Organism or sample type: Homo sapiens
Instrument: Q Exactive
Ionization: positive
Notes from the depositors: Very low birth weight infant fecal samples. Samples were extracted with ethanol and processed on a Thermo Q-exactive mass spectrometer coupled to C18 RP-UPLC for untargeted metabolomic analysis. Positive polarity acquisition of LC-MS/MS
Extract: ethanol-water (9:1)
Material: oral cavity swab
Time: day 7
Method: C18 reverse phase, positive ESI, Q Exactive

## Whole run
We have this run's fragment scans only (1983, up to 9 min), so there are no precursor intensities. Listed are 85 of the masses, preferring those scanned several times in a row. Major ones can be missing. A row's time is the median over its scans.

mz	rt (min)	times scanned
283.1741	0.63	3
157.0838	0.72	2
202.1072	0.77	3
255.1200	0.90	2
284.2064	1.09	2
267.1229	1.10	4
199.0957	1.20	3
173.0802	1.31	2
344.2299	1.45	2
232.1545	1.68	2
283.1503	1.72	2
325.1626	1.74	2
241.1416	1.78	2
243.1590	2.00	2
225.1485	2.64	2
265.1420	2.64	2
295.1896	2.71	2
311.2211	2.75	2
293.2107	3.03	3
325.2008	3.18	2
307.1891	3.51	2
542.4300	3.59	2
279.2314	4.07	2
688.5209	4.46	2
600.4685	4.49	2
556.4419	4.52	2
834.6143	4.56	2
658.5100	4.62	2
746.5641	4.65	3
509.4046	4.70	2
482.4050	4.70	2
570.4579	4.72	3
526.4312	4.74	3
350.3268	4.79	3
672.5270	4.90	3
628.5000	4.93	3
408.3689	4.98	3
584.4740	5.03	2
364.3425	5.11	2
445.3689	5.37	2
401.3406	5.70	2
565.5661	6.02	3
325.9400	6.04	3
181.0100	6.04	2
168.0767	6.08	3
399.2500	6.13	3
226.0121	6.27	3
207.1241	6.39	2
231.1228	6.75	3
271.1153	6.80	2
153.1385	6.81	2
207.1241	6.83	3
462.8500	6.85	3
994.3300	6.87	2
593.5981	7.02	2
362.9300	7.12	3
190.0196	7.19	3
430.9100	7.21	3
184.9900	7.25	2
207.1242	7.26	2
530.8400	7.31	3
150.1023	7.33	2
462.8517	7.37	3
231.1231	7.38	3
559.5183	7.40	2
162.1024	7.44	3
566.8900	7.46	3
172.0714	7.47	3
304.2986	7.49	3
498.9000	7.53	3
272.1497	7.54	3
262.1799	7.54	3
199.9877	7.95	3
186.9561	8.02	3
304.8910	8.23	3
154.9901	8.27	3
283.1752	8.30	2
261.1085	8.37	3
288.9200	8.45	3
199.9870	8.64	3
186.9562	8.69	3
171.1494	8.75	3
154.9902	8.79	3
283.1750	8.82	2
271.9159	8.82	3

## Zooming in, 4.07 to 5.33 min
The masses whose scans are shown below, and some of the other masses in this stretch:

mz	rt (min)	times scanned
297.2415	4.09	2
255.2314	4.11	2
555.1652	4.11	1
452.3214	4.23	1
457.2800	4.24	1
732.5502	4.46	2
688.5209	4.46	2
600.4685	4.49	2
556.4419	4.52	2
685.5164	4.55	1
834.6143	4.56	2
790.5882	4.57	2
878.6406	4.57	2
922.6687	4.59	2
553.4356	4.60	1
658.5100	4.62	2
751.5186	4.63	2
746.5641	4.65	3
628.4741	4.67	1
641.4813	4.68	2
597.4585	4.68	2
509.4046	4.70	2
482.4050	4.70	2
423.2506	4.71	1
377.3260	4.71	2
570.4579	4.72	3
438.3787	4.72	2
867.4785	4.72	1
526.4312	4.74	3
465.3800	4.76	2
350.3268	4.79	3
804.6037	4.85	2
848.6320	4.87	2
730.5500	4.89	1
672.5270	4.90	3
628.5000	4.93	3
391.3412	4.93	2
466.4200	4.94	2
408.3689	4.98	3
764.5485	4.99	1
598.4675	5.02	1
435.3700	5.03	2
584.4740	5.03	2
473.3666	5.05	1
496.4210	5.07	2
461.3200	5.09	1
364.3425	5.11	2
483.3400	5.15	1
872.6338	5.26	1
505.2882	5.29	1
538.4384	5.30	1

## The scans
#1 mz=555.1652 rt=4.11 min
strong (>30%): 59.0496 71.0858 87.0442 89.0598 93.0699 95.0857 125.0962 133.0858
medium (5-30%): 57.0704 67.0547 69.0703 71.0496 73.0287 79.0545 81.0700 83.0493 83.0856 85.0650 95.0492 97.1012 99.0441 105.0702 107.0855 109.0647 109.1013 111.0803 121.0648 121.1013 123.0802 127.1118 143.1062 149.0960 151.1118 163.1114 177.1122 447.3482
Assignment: Fragments with one fitting formula: 121.1013 C9H13+, 109.1013 C8H13+, 107.0855 C8H11+, 105.0702 C8H9+, 97.1012 C7H13+, 95.0857 C7H11+, 93.0699 C7H9+, 89.0598 C4H9O2+, 87.0442 C4H7O2+, 83.0856 C6H11+, 81.0700 C6H9+, 79.0545 C6H7+, 73.0287 C3H5O2+, 71.0858 C5H11+, 71.0496 C4H7O+, 69.0703 C5H9+, 67.0547 C5H7+, 59.0496 C3H7O+, 57.0704 C4H9+. Formula candidates: C32H27O9+, score 0.20.

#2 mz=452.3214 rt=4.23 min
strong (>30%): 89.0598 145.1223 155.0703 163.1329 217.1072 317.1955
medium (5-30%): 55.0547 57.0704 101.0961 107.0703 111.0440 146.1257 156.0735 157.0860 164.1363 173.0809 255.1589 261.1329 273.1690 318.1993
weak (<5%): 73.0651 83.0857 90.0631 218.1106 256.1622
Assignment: Likely Bis[2-(2-butoxyethoxy)ethyl] hexandioate, CCCCOCCOCCOC(=O)CCCCC(=O)OCCOCCOCCCC (C22H42O8, [M+NH4]+).
Possible structures for C22H42O8 [M+NH4]+ (probability):
- Bis[2-(2-butoxyethoxy)ethyl] hexandioate, CCCCOCCOCCOC(=O)CCCCC(=O)OCCOCCOCCCC (71%)
- bis[2-(2-butoxyethoxy)ethyl] 2-propylpropanedioate, CCCCOCCOCCOC(=O)C(CCC)C(=O)OCCOCCOCCCC (3%)
- not listed (26%)
Fragment ions:
- 217.1072 = C10H17O5+
- 173.0809 = C8H13O4+
- 163.1329 = C8H19O3+ (*OCCOCCOCCCC)
- 157.0860 = C8H13O3+
- 155.0703 = C8H11O3+
- 145.1223 = C8H17O2+ (*CCOCCOCCCC)
- 111.0440 = C6H7O2+
- 107.0703 = C4H11O3+
- 101.0961 = C6H13O+ (*CCOCCCC)
- 89.0598 = C4H9O2+
- 57.0704 = C4H9+ (*CCCC)
- 55.0547 = C4H7+

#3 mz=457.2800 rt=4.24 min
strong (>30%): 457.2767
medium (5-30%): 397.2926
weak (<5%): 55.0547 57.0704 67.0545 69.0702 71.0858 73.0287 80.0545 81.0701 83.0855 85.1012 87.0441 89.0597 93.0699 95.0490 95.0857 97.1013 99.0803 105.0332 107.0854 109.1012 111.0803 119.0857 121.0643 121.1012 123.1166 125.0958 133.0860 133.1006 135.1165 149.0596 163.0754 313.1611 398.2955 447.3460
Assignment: Comes out with scan 2, and the two masses fit one molecule, C22H42O8, as [M+NH4]+ there and [M+Na]+ here. Without that clue: Fragments with one fitting formula: 135.1165 C10H15+, 133.1006 C10H13+, 123.1166 C9H15+, 121.1012 C9H13+, 119.0857 C9H11+, 109.1012 C8H13+, 107.0854 C8H11+, 97.1013 C7H13+, 95.0857 C7H11+, 93.0699 C7H9+, 89.0597 C4H9O2+, 87.0441 C4H7O2+, 85.1012 C6H13+, 83.0855 C6H11+, 81.0701 C6H9+, 73.0287 C3H5O2+, 71.0858 C5H11+, 69.0702 C5H9+, 67.0545 C5H7+, 57.0704 C4H9+, 55.0547 C4H7+. Formula candidates: C24H41O8+, score 0.43.

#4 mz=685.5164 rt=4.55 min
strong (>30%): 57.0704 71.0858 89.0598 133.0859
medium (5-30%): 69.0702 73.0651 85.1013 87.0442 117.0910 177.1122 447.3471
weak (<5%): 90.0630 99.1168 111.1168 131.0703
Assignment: Fragments with one fitting formula: 89.0598 C4H9O2+, 87.0442 C4H7O2+, 85.1013 C6H13+, 71.0858 C5H11+, 69.0702 C5H9+, 57.0704 C4H9+.

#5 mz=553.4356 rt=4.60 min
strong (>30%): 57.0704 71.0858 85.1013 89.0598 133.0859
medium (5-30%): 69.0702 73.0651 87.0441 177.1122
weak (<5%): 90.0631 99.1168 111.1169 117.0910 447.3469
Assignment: Ion formula probably C29H61O9+.
Possible structures for C29H60O9 [M+H]+ (probability):
- CCCCCCCCCCCCCOCCOCCOCCOCCOCCOCCOCCOCCO (22%)
- not listed (78%)
Fragment ions:
- 177.1122 = C8H17O4+
- 133.0859 = C6H13O3+
- 117.0910 = C6H13O2+
- 111.1169 = C8H15+
- 89.0598 = C4H9O2+
- 87.0441 = C4H7O2+
- 85.1013 = C6H13+
- 73.0651 = C4H9O+
- 71.0858 = C5H11+
- 69.0702 = C5H9+
- 57.0704 = C4H9+

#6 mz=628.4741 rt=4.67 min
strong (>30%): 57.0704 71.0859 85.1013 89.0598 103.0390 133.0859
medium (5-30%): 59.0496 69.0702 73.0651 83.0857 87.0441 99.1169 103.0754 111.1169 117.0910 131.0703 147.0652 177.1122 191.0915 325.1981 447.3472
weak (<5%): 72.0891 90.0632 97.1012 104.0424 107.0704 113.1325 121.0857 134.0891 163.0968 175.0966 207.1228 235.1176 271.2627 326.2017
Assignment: Fragments with one fitting formula: 111.1169 C8H15+, 103.0390 C4H7O3+, 99.1169 C7H15+, 89.0598 C4H9O2+, 87.0441 C4H7O2+, 85.1013 C6H13+, 83.0857 C6H11+, 71.0859 C5H11+, 69.0702 C5H9+, 59.0496 C3H7O+, 57.0704 C4H9+. Formula candidates: C35H66NO8+, score 0.11.

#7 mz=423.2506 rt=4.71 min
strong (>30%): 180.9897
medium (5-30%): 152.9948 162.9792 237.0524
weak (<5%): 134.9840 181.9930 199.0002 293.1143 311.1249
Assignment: [M+H]+ of C20H39O7P; best candidate, uncertain: dibutyl 2-dibutoxyphosphorylbutanedioate, CCCCOC(=O)CC(C(=O)OCCCC)P(=O)(OCCCC)OCCCC. Class: Organic phosphonic acids and derivatives.
Possible structures for C20H39O7P [M+H]+ (probability):
- dibutyl 2-dibutoxyphosphorylbutanedioate, CCCCOC(=O)CC(C(=O)OCCCC)P(=O)(OCCCC)OCCCC (63%)
- not listed (37%)
Fragment ions:
- 237.0524 = C8H14O6P+
- 180.9897 = C4H6O6P+
- 162.9792 = C4H4O5P+
- 152.9948 = C3H6O5P+

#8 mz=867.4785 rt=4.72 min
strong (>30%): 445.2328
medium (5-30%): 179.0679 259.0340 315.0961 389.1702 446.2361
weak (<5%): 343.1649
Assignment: Elutes with scan 7, and together they fit one molecule, C20H39O7P, as [M+H]+ there and [2M+Na]+ here. That would make the ion C40H78NaO14P2+.
Fragment ions:
- 315.0961 = C12H21NaO6P+
- 259.0340 = C8H13NaO6P+
- 179.0679 = C8H12NaO3+

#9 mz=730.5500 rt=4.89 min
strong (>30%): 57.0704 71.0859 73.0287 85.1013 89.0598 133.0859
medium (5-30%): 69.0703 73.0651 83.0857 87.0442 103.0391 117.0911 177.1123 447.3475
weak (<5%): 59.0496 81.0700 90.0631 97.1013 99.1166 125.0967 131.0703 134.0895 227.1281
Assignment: Fragments with one fitting formula: 103.0391 C4H7O3+, 89.0598 C4H9O2+, 87.0442 C4H7O2+, 85.1013 C6H13+, 83.0857 C6H11+, 73.0651 C4H9O+, 73.0287 C3H5O2+, 71.0859 C5H11+, 69.0703 C5H9+, 57.0704 C4H9+. Formula candidates: C40H76NO10+, score 0.08.

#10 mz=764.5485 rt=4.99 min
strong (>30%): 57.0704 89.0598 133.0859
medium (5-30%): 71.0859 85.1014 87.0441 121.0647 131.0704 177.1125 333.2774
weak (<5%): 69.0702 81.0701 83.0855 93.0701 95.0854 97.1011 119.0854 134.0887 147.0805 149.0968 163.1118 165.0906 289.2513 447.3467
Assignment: C40H78NO12+; most likely C40H74O12 as [M+NH4]+. No structure assigned.
Possible structures for C40H74O12 [M+NH4]+ (probability):
- CCCCCCCCCCCCc1ccc(OCCOCCOCCOCCOCCOCCOCCOCCOCCOCCOCCO)cc1 (in silico) (15%)
- not listed (85%)
Fragment ions:
- 333.2774 = C22H37O2+
- 289.2513 = C20H33O+
- 177.1125 = C8H17O4+
- 165.0906 = C10H13O2+
- 163.1118 = C11H15O+
- 149.0968 = C10H13O+
- 147.0805 = C10H11O+
- 133.0859 = C6H13O3+
- 131.0704 = C6H11O3+
- 121.0647 = C8H9O+
- 95.0854 = C7H11+
- 89.0598 = C4H9O2+
- 87.0441 = C4H7O2+
- 85.1014 = C6H13+
- 71.0859 = C5H11+
- 69.0702 = C5H9+
- 57.0704 = C4H9+

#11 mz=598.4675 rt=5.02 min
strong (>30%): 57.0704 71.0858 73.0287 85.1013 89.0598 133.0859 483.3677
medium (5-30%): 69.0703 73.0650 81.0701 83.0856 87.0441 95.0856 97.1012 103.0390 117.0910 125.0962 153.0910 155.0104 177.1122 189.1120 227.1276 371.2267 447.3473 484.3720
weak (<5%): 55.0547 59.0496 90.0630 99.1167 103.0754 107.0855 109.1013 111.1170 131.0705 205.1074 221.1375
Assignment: Formula candidates: C34H64NO7+, score 0.63. If C34H64NO7+: peaks explained: 483.3677 C28H51O6+, 227.1276 C12H19O4+, 205.1074 C9H17O5+, 189.1120 C9H17O4+, 153.0910 C9H13O2+, 125.0962 C8H13O+, 117.0910 C6H13O2+, 111.1170 C8H15+, 109.1013 C8H13+, 107.0855 C8H11+, 103.0390 C4H7O3+, 97.1012 C7H13+, 95.0856 C7H11+, 87.0441 C4H7O2+, 85.1013 C6H13+, 83.0856 C6H11+, 81.0701 C6H9+, 73.0650 C4H9O+, 73.0287 C3H5O2+, 71.0858 C5H11+, 69.0703 C5H9+, 59.0496 C3H7O+, 57.0704 C4H9+, 55.0547 C4H7+.

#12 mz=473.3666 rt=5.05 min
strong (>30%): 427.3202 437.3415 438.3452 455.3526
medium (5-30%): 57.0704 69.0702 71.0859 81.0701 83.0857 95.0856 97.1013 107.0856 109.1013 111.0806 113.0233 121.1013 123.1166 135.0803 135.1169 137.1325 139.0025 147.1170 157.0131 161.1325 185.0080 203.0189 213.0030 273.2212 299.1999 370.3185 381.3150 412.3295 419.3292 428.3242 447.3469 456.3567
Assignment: Fragments with one fitting formula: 161.1325 C12H17+, 147.1170 C11H15+, 137.1325 C10H17+, 135.1169 C10H15+, 123.1166 C9H15+, 121.1013 C9H13+, 113.0233 C5H5O3+, 109.1013 C8H13+, 107.0856 C8H11+, 97.1013 C7H13+, 95.0856 C7H11+, 83.0857 C6H11+, 81.0701 C6H9+, 71.0859 C5H11+, 69.0702 C5H9+, 57.0704 C4H9+.

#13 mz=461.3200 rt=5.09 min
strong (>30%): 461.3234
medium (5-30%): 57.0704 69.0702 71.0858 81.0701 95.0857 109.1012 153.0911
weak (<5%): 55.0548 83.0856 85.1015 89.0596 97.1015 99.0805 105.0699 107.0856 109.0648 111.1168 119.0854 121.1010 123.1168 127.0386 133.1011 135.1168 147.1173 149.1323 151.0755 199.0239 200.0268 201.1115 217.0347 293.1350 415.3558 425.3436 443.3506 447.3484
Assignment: Mass differences fit HCl to 425.3436. Fragments with one fitting formula: 149.1323 C11H17+, 147.1173 C11H15+, 135.1168 C10H15+, 133.1011 C10H13+, 123.1168 C9H15+, 121.1010 C9H13+, 119.0854 C9H11+, 111.1168 C8H15+, 109.1012 C8H13+, 107.0856 C8H11+, 105.0699 C8H9+, 97.1015 C7H13+, 95.0857 C7H11+, 89.0596 C4H9O2+, 85.1015 C6H13+, 83.0856 C6H11+, 81.0701 C6H9+, 71.0858 C5H11+, 69.0702 C5H9+, 57.0704 C4H9+, 55.0548 C4H7+.

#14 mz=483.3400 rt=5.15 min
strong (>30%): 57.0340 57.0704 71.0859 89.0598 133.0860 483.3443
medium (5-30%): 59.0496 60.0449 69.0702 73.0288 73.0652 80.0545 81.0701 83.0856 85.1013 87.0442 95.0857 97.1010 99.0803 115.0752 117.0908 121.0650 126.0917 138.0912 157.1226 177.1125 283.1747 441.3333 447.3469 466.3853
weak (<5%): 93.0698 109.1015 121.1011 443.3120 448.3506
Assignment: Fragments with one fitting formula: 157.1226 C9H17O2+, 126.0917 C7H12NO+, 97.1010 C7H13+, 95.0857 C7H11+, 89.0598 C4H9O2+, 87.0442 C4H7O2+, 85.1013 C6H13+, 83.0856 C6H11+, 81.0701 C6H9+, 73.0652 C4H9O+, 73.0288 C3H5O2+, 71.0859 C5H11+, 69.0702 C5H9+, 60.0449 C2H6NO+, 59.0496 C3H7O+, 57.0704 C4H9+, 57.0340 C3H5O+. Formula candidates: C26H47N2O6+, score 0.09.

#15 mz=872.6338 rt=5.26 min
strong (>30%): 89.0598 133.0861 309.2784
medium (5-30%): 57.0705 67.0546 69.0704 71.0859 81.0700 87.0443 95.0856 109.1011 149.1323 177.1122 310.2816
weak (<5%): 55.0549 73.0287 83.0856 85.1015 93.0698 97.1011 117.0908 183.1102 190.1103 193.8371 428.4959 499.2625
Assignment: C44H90NO15+; most likely C44H86O15 as [M+NH4]+. No structure assigned.
Possible structures for C44H86O15 [M+NH4]+ (probability):
- CCCCCCCCC=CCCCCCCCC(=O)OCCOCCOCCOCCOCCOCCOCCOCCOCCOCCOCCOCCOCCO (in silico) (20%)
- not listed (80%)
Fragment ions:
- 309.2784 = C20H37O2+
- 177.1122 = C8H17O4+
- 149.1323 = C11H17+
- 133.0861 = C6H13O3+
- 109.1011 = C8H13+
- 97.1011 = C7H13+
- 95.0856 = C7H11+
- 93.0698 = C7H9+
- 89.0598 = C4H9O2+
- 87.0443 = C4H7O2+
- 85.1015 = C6H13+
- 83.0856 = C6H11+
- 81.0700 = C6H9+
- 73.0287 = C3H5O2+
- 71.0859 = C5H11+
- 69.0704 = C5H9+
- 67.0546 = C5H7+
- 57.0705 = C4H9+

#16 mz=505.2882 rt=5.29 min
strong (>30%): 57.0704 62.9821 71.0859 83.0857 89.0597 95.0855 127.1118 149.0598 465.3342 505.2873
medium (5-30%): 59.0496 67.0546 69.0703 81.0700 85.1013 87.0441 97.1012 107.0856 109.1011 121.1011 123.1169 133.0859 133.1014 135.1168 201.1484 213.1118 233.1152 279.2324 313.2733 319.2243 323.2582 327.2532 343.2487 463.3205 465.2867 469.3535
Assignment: Fragments with one fitting formula: 135.1168 C10H15+, 133.1014 C10H13+, 123.1169 C9H15+, 121.1011 C9H13+, 109.1011 C8H13+, 107.0856 C8H11+, 97.1012 C7H13+, 95.0855 C7H11+, 89.0597 C4H9O2+, 87.0441 C4H7O2+, 85.1013 C6H13+, 83.0857 C6H11+, 81.0700 C6H9+, 71.0859 C5H11+, 69.0703 C5H9+, 67.0546 C5H7+, 59.0496 C3H7O+, 57.0704 C4H9+.

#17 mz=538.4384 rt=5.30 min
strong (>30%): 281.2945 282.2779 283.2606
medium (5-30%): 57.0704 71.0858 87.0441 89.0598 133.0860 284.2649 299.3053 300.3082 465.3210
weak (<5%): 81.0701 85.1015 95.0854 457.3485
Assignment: Fragments with one fitting formula: 89.0598 C4H9O2+, 87.0441 C4H7O2+, 71.0858 C5H11+, 57.0704 C4H9+.

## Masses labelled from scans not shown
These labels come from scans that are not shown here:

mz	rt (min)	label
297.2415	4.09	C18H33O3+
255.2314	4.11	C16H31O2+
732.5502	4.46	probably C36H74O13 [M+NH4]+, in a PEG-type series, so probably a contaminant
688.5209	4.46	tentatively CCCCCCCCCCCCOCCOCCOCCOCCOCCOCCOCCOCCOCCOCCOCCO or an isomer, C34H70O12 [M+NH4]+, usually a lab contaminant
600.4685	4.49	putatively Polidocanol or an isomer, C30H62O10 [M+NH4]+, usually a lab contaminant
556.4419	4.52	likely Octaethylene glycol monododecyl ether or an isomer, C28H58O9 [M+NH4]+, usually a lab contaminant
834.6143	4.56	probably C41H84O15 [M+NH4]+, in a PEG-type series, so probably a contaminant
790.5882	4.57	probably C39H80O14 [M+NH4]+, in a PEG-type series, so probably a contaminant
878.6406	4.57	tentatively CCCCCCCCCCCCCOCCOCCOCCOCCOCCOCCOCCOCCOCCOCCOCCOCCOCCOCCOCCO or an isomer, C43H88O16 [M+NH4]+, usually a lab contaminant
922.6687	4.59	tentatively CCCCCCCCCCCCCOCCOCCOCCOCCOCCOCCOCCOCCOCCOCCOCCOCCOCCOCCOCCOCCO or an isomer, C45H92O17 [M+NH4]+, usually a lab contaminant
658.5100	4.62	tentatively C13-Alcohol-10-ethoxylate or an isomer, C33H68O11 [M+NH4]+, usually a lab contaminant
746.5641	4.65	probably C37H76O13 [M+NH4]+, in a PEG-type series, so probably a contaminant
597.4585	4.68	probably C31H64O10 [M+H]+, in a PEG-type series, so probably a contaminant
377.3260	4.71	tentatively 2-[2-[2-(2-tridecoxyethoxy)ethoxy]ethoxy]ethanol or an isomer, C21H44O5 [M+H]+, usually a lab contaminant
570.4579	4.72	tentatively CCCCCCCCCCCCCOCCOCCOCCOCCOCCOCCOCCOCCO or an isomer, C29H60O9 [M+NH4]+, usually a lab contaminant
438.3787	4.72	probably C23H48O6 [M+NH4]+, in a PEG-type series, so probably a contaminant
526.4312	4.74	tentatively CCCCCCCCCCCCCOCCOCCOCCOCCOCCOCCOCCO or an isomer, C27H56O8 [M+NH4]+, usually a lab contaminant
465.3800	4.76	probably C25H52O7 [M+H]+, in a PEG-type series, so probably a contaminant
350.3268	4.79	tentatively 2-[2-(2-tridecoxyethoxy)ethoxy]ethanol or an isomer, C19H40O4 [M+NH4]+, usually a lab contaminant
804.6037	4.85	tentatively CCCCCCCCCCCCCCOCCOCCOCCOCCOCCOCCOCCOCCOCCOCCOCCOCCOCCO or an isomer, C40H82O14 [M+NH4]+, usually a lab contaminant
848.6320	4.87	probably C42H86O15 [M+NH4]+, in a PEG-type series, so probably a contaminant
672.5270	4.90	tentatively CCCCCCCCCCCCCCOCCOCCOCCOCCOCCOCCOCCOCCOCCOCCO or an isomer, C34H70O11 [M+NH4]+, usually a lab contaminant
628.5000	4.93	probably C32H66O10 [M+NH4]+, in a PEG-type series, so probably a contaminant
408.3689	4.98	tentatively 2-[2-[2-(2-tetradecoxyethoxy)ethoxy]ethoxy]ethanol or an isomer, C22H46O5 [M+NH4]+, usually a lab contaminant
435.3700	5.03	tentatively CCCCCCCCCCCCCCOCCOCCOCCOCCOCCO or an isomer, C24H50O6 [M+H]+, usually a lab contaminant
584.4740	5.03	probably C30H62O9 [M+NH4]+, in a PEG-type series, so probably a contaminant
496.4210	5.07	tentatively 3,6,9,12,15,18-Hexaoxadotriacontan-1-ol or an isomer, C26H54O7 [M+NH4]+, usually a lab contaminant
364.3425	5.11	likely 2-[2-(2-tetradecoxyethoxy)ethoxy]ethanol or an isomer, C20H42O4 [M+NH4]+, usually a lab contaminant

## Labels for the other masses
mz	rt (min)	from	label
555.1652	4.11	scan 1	unknown
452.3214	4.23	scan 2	likely Bis[2-(2-butoxyethoxy)ethyl] hexandioate, C22H42O8 [M+NH4]+, usually a lab contaminant
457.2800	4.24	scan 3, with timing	probably [M+Na]+ of the molecule that gives 452.3214 (likely Bis[2-(2-butoxyethoxy)ethyl] hexandioate), usually a lab contaminant
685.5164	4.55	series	likely a PEG-type polymer or detergent, one of a series 44.026 Da apart in neutral mass
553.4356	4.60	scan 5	tentatively C29H61O9+, in a PEG-type series, so probably a contaminant
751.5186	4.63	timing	probably [M+Na]+ of the molecule that gives 746.5641 (C37H76O13), in a PEG-type series, so probably a contaminant
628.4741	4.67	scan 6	unknown
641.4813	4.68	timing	probably [M+H]+ of the molecule that gives 658.5100 (tentatively C13-Alcohol-10-ethoxylate or an isomer), usually a lab contaminant
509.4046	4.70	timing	probably [M+H]+ of the molecule that gives 526.4312 (tentatively CCCCCCCCCCCCCOCCOCCOCCOCCOCCOCCOCCO or an isomer), usually a lab contaminant
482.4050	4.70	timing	probably [M+NH4]+ of the molecule that gives 465.3800 (C25H52O7), in a PEG-type series, so probably a contaminant
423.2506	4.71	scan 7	tentatively dibutyl 2-dibutoxyphosphorylbutanedioate, C20H39O7P [M+H]+, usually a lab contaminant
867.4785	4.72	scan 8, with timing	probably [2M+Na]+ of the molecule that gives 423.2506 (tentatively dibutyl 2-dibutoxyphosphorylbutanedioate), usually a lab contaminant
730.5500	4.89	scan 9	unknown
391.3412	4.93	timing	probably [M+H]+ of the molecule that gives 408.3689 (C22H46O5), usually a lab contaminant
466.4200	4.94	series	likely a PEG-type polymer or detergent, one of a series 44.026 Da apart in neutral mass
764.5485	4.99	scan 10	probably C40H74O12 [M+NH4]+
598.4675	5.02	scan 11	unknown
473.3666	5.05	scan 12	unknown
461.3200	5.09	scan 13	unknown
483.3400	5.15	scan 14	unknown
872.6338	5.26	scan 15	probably C44H86O15 [M+NH4]+
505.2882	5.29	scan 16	unknown
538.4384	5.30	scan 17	unknown

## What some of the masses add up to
- At 4.23 min, 2 masses probably come from one molecule, likely Bis[2-(2-butoxyethoxy)ethyl] hexandioate (C22H42O8), usually a lab contaminant: 452.3214 [M+NH4]+ and 457.2800 [M+Na]+.
- At 4.62 min, 2 masses probably come from one molecule, tentatively C13-Alcohol-10-ethoxylate or an isomer (C33H68O11), usually a lab contaminant: 658.5100 [M+NH4]+ and 641.4813 [M+H]+.
- At 4.65 min, 2 masses probably come from one molecule, C37H76O13, in a PEG-type series, so probably a contaminant: 746.5641 [M+NH4]+ and 751.5186 [M+Na]+.
- At 4.71 min, 2 masses probably come from one molecule, tentatively dibutyl 2-dibutoxyphosphorylbutanedioate (C20H39O7P), usually a lab contaminant: 423.2506 [M+H]+ and 867.4785 [2M+Na]+.
- At 4.74 min, 2 masses probably come from one molecule, tentatively CCCCCCCCCCCCCOCCOCCOCCOCCOCCOCCOCCO or an isomer (C27H56O8), usually a lab contaminant: 526.4312 [M+NH4]+ and 509.4046 [M+H]+.
- At 4.76 min, 2 masses probably come from one molecule, C25H52O7, in a PEG-type series, so probably a contaminant: 465.3800 [M+H]+ and 482.4050 [M+NH4]+.
- At 4.98 min, 2 masses probably come from one molecule, tentatively 2-[2-[2-(2-tetradecoxyethoxy)ethoxy]ethoxy]ethanol or an isomer (C22H46O5), usually a lab contaminant: 408.3689 [M+NH4]+ and 391.3412 [M+H]+.